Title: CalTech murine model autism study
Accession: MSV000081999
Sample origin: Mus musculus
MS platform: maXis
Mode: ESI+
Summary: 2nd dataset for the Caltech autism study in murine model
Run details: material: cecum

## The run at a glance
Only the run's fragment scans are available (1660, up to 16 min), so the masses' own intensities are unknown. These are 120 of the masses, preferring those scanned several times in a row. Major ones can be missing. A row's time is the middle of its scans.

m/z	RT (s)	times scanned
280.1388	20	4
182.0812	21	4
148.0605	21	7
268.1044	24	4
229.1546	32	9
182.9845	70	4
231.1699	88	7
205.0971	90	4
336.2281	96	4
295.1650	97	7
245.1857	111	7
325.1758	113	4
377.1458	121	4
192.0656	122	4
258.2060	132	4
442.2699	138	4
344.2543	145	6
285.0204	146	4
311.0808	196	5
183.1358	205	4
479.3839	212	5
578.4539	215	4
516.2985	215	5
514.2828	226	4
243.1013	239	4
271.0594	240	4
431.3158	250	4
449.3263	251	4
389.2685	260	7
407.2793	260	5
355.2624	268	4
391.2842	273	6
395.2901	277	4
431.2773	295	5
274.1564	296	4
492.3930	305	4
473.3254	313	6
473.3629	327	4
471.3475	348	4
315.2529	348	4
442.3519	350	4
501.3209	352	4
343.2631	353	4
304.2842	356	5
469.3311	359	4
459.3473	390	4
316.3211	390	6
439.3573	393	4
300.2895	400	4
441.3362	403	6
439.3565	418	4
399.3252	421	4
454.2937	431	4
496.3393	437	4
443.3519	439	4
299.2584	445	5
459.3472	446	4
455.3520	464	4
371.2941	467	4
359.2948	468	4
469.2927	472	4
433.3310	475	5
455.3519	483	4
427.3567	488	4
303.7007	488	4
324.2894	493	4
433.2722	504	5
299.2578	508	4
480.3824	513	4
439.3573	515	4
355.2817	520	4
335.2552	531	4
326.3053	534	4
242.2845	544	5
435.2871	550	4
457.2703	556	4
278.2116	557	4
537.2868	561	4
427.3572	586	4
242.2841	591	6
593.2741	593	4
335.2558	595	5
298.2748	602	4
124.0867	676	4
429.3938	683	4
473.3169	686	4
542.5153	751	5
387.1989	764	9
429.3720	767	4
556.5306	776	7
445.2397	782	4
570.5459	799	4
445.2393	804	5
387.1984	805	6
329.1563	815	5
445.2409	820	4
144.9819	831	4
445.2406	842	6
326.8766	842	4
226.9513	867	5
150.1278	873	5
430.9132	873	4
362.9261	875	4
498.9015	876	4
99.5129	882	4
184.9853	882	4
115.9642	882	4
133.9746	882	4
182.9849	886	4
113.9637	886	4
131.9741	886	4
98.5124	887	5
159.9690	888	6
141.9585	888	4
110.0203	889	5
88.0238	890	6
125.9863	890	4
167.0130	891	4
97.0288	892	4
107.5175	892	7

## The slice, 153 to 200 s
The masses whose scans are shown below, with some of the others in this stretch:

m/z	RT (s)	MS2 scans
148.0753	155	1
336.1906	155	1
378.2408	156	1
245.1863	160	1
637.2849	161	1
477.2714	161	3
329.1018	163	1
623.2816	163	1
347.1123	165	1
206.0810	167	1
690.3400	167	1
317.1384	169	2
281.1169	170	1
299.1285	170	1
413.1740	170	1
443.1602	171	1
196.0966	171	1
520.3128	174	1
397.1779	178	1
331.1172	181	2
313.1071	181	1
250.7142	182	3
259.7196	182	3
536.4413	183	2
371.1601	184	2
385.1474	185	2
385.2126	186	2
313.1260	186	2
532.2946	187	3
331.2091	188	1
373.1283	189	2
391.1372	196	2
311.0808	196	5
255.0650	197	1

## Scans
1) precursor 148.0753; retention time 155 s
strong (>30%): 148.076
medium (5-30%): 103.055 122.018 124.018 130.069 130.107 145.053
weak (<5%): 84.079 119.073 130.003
Best ion formula, uncertain: C9H10NO+.

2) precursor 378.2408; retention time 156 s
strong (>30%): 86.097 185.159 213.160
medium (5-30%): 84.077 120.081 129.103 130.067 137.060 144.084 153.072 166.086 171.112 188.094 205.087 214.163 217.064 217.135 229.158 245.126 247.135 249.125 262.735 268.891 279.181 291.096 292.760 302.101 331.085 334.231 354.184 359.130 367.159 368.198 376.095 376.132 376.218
Likely formula C20H31N3O4 ([M+H]+, ion C20H32N3O4+). A better scan would help confirm this. (p = 0.70).
Chance of each structure for C20H31N3O4 [M+H]+: Val-Ile-Phe, CCC(C)C(NC(=O)C(N)C(C)C)C(=O)NC(Cc1ccccc1)C(=O)O: 0.06; Leu-Val-Phe, CC(C)CC(N)C(=O)NC(C(=O)NC(Cc1ccccc1)C(=O)O)C(C)C: 0.06; Ile-Val-Phe, CCC(C)C(N)C(=O)NC(C(=O)NC(Cc1ccccc1)C(=O)O)C(C)C: 0.05; Val-Leu-Phe, CC(C)CC(NC(=O)C(N)C(C)C)C(=O)NC(Cc1ccccc1)C(=O)O: 0.03; something else: 0.80
Fragment ions: 86.097 C5H12N+; 120.081 C8H10N+; 129.103 C6H13N2O+; 137.060 C8H9O2+; 166.086 C9H12NO2+; 171.112 C8H15N2O2+; 205.087 C12H13O3+; 213.160 C11H21N2O2+; 229.158 C16H21O+; 249.125 C13H17N2O3+

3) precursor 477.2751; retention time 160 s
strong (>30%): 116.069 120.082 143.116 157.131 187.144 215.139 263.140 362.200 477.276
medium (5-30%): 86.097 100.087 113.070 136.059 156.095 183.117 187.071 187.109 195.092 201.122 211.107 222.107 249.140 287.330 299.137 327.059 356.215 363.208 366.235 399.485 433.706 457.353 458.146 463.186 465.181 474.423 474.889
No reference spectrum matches. No formula scored well. Low-mass fragments fit 120.082 C8H10N+, 116.069 C5H10NO2+, 86.097 C5H12N+.

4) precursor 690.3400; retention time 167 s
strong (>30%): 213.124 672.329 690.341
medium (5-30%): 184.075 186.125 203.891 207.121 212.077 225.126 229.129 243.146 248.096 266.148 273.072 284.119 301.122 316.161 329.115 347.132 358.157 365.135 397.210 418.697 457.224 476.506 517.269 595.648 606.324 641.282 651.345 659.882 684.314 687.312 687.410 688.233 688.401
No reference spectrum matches. Candidate ion formulas, none certain: C36H53NO10P+ 0.36. Losses from the precursor: H2O to 672.329.

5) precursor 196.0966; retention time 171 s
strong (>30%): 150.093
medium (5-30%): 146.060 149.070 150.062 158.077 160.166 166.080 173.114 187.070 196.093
Best ion formula, uncertain: C10H14NO3+.

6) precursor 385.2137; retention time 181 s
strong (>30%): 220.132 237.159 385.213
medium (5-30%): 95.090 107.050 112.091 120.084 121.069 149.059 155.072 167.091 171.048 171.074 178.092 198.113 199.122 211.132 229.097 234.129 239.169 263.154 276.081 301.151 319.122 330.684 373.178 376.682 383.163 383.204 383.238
Best ion formula, uncertain: C22H29N2O4+. (p = 0.60).
Fragment ions: 107.050 C7H7O+; 149.059 C9H9O2+; 198.113 C10H16NO3+; 199.122 C13H15N2+; 211.132 C12H19O3+; 220.132 C13H18NO2+; 229.097 C13H13N2O2+; 237.159 C13H21N2O2+; 263.154 C18H19N2+; 385.213 precursor

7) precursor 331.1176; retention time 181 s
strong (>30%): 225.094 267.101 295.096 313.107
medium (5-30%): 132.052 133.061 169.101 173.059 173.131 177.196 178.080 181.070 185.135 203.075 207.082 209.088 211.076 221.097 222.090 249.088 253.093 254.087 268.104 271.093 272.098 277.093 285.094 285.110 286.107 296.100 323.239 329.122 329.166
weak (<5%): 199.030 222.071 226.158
Likely formula C18H18O6 ([M+H]+, ion C18H19O6+). (p = 0.82).
Fragment ions: 169.101 C13H13+; 173.059 C11H9O2+; 181.070 C6H13O6+; 211.076 C14H11O2+; 221.097 C16H13O+; 267.101 C17H15O3+ (CH2O2 + H2O lost); 285.110 C17H17O4+ (CH2O2 lost); 295.096 C18H15O4+ (2 H2O lost); 313.107 C18H17O5+ (H2O lost)

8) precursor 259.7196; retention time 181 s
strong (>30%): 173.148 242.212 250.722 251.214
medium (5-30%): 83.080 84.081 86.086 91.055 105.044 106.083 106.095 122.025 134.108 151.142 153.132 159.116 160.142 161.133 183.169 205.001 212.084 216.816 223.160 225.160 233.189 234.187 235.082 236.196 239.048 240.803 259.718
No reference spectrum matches. No formula scored well.

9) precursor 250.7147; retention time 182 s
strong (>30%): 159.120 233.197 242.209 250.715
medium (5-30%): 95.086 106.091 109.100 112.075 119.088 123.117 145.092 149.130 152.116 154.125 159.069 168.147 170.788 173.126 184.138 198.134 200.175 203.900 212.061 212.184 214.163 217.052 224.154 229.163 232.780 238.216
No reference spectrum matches. No formula scored well.

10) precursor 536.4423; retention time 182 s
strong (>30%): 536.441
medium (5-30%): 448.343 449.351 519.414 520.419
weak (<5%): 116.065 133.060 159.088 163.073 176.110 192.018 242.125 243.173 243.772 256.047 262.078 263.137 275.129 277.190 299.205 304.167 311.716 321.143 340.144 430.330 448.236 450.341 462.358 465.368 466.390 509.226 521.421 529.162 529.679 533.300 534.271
Best ion formula, uncertain: C31H58N3O4+. (p = 0.90).
Fragment ions: 133.060 C4H9N2O3+; 243.173 C17H23O+; 263.137 C14H19N2O3+; 275.129 C16H19O4+; 277.190 C16H25N2O2+; 448.343 C27H46NO4+ (C4H12N2 lost); 462.358 C28H48NO4+ (C3H10N2 lost); 465.368 C27H49N2O4+ (C4H9N lost); 466.390 C28H52NO4+ (C3H6N2 lost); 519.414 C31H55N2O4+ (NH3 lost); 536.441 precursor

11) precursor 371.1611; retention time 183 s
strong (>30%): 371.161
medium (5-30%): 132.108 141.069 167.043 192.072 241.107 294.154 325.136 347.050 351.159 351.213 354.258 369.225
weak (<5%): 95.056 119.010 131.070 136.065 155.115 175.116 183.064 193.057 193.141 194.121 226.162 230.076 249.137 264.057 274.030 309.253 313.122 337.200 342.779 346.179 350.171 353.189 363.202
Best ion formula, uncertain: C20H28KO4+. Another ion of the same compound would help confirm this.

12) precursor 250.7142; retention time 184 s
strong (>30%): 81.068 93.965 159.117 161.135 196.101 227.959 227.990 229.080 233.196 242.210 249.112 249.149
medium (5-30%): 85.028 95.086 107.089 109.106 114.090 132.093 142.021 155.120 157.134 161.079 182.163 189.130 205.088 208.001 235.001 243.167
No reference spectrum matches. No formula scored well.

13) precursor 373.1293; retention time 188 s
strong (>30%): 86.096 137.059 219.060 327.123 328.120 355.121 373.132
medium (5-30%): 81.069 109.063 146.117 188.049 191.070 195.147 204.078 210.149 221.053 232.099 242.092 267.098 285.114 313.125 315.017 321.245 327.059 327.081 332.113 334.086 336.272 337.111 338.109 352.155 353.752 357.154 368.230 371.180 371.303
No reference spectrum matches. Candidate ion formulas, none certain: C21H17N4O3+ 0.35. Losses from the precursor: CH2O2 to 327.123. Low-mass fragments fit 86.096 C5H12N+.

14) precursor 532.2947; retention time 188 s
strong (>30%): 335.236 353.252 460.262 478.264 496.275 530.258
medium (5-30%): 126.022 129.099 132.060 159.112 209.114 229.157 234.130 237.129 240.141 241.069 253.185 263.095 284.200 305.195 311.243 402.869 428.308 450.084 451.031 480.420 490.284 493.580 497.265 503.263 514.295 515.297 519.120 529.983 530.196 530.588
Best ion formula, uncertain: C26H46NO8S+. (p = 0.63).
Chance of each structure for C26H45NO8S [M+H]+: CCC12CCC(O)CC1C(O)C(O)C1C3CCC(C(C)CCC(=O)NCCS(=O)(=O)O)C3C(O)CC12: 0.18; CC(CCC(=O)NCCS(=O)(=O)O)C1CCC2(O)C3C(O)CC4CC(O)CC(O)C4(C)C3CCC12C: 0.10; CC(CCC(=O)NCCS(=O)(=O)O)C1CCC2C3C(O)CC4C(O)C(O)CCC4(C)C3CC(O)C12C: 0.07; CC(CC(O)C(=O)NCCS(=O)(=O)O)C1CC(O)C2C3C(O)CC4CC(O)CCC4(C)C3CCC12C: 0.05; something else: 0.60
Fragment ions: 126.022 C2H8NO3S+; 229.157 C16H21O+; 234.130 C14H20NS+; 237.129 C14H21OS+; 240.141 C13H22NOS+; 263.095 C11H19O5S+; 284.200 C19H26NO+; 335.236 C24H31O+; 478.264 C26H40NO5S+ (3 H2O lost); 490.284 C24H44NO7S+ (C2H2O lost); 496.275 C26H42NO6S+ (2 H2O lost); 503.263 C25H43O8S+ (CH3N lost)

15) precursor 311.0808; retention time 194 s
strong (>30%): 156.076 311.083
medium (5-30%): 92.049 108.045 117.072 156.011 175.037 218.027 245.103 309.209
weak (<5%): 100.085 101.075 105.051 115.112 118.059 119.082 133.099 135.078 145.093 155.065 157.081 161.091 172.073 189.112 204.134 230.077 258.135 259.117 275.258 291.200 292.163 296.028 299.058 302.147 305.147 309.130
Tentatively Sulfadimethoxine, COc1cc(NS(=O)(=O)c2ccc(N)cc2)nc(OC)n1 (C12H14N4O4S, [M+H]+). (p = 0.62). Class: Benzene and substituted derivatives.
Chance of each structure for C12H14N4O4S [M+H]+: Sulfadimethoxine, COc1cc(NS(=O)(=O)c2ccc(N)cc2)nc(OC)n1: 0.62; sulphamoprine, COc1cc(OC)nc(NS(=O)(=O)c2ccc(N)cc2)n1: 0.22; Sulfadoxine, COc1ncnc(NS(=O)(=O)c2ccc(N)cc2)c1OC: 0.10; something else: 0.06
Fragment ions: 92.049 C6H6N+; 108.045 C6H6NO+; 119.082 C4H11N2O2+; 156.011 C6H6NO2S+; 156.076 C6H10N3O2+; 189.112 C10H13N4+; 218.027 C11H8NO2S+ (CH7N3O2 lost); 245.103 C12H13N4O2+ (H2O2S lost); 311.083 precursor

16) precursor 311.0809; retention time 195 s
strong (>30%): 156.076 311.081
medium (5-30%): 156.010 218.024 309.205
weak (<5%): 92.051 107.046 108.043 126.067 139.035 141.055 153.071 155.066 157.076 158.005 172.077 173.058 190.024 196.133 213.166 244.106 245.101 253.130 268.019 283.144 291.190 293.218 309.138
Tentatively Sulfadimethoxine, COc1cc(NS(=O)(=O)c2ccc(N)cc2)nc(OC)n1 (C12H14N4O4S, [M+H]+). (p = 0.57).
Chance of each structure for C12H14N4O4S [M+H]+: Sulfadimethoxine, COc1cc(NS(=O)(=O)c2ccc(N)cc2)nc(OC)n1: 0.57; Sulfadoxine, COc1ncnc(NS(=O)(=O)c2ccc(N)cc2)c1OC: 0.22; sulphamoprine, COc1cc(OC)nc(NS(=O)(=O)c2ccc(N)cc2)n1: 0.11; something else: 0.10
Fragment ions: 107.046 C2H7N2O3+; 141.055 C7H9O3+; 156.010 C6H6NO2S+; 156.076 C6H10N3O2+; 157.076 C10H9N2+; 218.024 C6H8N3O4S+ (C6H7N lost); 245.101 C12H13N4O2+ (H2O2S lost); 311.081 precursor

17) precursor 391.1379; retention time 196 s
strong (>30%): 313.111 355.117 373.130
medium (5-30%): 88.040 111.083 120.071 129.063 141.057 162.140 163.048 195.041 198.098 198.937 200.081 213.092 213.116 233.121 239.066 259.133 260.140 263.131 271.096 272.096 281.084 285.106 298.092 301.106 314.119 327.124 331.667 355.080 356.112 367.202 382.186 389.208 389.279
Best ion formula, uncertain: C20H23O8+. Much of the strong signal is not assigned to this ion.

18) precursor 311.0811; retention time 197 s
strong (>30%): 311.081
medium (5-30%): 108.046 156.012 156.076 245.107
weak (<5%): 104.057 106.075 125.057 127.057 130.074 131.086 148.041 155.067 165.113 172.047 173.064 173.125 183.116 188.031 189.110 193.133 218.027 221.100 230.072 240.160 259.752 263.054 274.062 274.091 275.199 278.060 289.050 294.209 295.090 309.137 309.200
Tentatively Sulfadimethoxine, COc1cc(NS(=O)(=O)c2ccc(N)cc2)nc(OC)n1 (C12H14N4O4S, [M+H]+). (p = 0.57).
Chance of each structure for C12H14N4O4S [M+H]+: Sulfadimethoxine, COc1cc(NS(=O)(=O)c2ccc(N)cc2)nc(OC)n1: 0.57; Sulfadoxine, COc1ncnc(NS(=O)(=O)c2ccc(N)cc2)c1OC: 0.21; sulphamoprine, COc1cc(OC)nc(NS(=O)(=O)c2ccc(N)cc2)n1: 0.12; something else: 0.10
Fragment ions: 127.057 C7H11S+; 131.086 C10H11+; 156.012 C6H6NO2S+; 156.076 C6H10N3O2+; 165.113 C8H13N4+; 173.064 C8H13O2S+; 218.027 C11H8NO2S+ (CH7N3O2 lost); 311.081 precursor

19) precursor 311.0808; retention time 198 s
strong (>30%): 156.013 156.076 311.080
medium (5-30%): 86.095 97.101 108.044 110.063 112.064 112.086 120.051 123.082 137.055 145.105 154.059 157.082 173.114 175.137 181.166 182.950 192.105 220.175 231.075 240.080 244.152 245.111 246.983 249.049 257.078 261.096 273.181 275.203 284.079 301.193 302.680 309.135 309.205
[M+H]+ of C12H14N4O4S; a weak lead is Sulfadimethoxine, COc1cc(NS(=O)(=O)c2ccc(N)cc2)nc(OC)n1 or something close to it.

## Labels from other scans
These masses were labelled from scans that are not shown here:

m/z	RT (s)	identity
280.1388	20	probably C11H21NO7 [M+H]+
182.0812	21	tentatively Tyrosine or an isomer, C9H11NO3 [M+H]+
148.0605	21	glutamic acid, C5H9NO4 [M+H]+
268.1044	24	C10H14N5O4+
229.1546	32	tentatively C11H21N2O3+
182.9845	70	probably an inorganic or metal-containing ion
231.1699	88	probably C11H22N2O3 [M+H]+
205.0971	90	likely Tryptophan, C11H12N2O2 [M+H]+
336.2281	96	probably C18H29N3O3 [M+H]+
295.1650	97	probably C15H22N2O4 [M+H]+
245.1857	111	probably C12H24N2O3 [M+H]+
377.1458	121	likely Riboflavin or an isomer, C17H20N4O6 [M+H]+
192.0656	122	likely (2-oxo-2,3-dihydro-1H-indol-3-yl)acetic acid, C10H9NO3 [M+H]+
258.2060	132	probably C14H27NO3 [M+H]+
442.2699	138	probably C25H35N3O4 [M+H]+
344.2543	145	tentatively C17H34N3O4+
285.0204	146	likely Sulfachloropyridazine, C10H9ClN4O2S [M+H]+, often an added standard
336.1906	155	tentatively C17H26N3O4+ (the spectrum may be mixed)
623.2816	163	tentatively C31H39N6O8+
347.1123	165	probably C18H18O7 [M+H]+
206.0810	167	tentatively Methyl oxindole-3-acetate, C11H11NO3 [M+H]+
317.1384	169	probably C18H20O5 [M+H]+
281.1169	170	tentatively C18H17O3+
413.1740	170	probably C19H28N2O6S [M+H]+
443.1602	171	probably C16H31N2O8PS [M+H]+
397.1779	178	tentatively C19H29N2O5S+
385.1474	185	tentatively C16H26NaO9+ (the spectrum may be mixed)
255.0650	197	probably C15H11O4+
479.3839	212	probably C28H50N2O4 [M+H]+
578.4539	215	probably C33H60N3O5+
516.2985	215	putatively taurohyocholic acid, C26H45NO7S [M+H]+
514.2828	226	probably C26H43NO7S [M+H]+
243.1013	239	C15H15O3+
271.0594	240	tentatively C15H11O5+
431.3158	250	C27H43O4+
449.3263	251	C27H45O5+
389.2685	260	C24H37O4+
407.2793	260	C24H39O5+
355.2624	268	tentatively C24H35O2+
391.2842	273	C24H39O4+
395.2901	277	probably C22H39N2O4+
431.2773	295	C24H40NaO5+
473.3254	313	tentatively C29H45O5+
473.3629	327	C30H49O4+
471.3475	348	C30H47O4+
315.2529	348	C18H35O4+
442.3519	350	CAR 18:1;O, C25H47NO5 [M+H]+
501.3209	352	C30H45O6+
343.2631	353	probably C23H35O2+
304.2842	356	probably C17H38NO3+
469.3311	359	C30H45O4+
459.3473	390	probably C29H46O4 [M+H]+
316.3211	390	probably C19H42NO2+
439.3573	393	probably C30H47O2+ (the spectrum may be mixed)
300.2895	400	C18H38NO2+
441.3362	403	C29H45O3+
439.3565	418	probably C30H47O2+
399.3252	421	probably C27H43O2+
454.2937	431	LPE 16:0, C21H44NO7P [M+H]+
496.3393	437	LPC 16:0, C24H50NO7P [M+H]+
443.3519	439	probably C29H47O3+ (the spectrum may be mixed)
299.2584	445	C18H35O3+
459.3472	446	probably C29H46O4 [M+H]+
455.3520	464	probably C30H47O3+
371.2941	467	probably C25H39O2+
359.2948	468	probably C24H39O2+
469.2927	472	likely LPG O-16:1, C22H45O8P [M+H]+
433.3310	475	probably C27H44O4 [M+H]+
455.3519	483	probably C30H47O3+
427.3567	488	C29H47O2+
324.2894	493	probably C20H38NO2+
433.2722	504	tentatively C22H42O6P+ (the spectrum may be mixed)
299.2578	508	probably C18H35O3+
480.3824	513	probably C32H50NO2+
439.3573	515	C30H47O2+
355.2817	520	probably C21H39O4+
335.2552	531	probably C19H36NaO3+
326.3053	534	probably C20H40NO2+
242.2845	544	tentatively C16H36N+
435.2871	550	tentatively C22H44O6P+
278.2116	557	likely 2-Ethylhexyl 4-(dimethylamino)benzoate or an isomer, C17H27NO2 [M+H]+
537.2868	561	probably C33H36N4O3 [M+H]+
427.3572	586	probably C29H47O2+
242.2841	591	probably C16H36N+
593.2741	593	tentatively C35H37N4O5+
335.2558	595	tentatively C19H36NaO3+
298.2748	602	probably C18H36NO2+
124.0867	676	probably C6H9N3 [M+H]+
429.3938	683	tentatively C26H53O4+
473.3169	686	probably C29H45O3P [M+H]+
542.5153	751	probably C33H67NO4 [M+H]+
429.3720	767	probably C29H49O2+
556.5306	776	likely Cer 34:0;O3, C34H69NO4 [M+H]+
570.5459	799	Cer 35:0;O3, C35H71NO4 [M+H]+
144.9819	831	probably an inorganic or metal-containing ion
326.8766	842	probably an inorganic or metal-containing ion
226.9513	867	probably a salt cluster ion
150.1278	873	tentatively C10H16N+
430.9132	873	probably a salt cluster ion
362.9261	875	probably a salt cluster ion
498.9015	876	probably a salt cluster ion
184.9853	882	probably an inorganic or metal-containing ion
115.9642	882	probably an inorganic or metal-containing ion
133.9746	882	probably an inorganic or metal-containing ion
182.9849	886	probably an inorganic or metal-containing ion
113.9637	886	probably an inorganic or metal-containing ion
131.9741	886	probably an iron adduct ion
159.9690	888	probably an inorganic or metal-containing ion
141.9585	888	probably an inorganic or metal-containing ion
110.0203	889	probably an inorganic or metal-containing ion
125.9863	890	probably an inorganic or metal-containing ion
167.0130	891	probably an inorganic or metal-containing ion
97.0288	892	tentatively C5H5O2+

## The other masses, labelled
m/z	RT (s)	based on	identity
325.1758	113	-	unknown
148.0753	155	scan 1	tentatively C9H10NO+
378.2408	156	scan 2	probably C20H31N3O4 [M+H]+
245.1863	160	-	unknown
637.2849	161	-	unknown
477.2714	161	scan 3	unknown
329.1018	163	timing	probably [M+H-H2O]+ of the molecule that gives 347.1123 (C18H18O7)
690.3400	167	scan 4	unknown
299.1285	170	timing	probably [M+H-H2O]+ of the molecule that gives 317.1384 (C18H20O5)
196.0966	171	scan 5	tentatively C10H14NO3+
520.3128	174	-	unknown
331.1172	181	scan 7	probably C18H18O6 [M+H]+
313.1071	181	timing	probably [M+H-H2O]+ of the molecule that gives 331.1172 (C18H18O6)
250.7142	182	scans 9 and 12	unknown
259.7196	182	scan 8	unknown
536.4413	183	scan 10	tentatively C31H58N3O4+
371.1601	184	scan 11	tentatively C20H28KO4+
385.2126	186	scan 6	tentatively C22H29N2O4+
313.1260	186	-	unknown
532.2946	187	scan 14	tentatively C26H46NO8S+
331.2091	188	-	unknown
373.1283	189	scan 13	unknown
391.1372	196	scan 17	tentatively C20H23O8+ (the spectrum may be mixed)
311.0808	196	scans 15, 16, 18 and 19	tentatively Sulfadimethoxine, C12H14N4O4S [M+H]+, often an added standard
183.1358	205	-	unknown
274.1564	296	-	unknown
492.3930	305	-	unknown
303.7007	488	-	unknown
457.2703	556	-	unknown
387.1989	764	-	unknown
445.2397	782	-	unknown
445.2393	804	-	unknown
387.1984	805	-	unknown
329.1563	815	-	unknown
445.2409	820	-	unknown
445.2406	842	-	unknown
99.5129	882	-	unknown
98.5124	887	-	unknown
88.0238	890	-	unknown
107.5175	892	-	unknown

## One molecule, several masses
- At 165 s, 2 masses probably come from one molecule, C18H18O7: 347.1123 [M+H]+ and 329.1018 [M+H-H2O]+.
- At 169 s, 2 masses probably come from one molecule, C18H20O5: 317.1384 [M+H]+ and 299.1285 [M+H-H2O]+.
- At 181 s, 2 masses probably come from one molecule, C18H18O6: 331.1172 [M+H]+ and 313.1071 [M+H-H2O]+.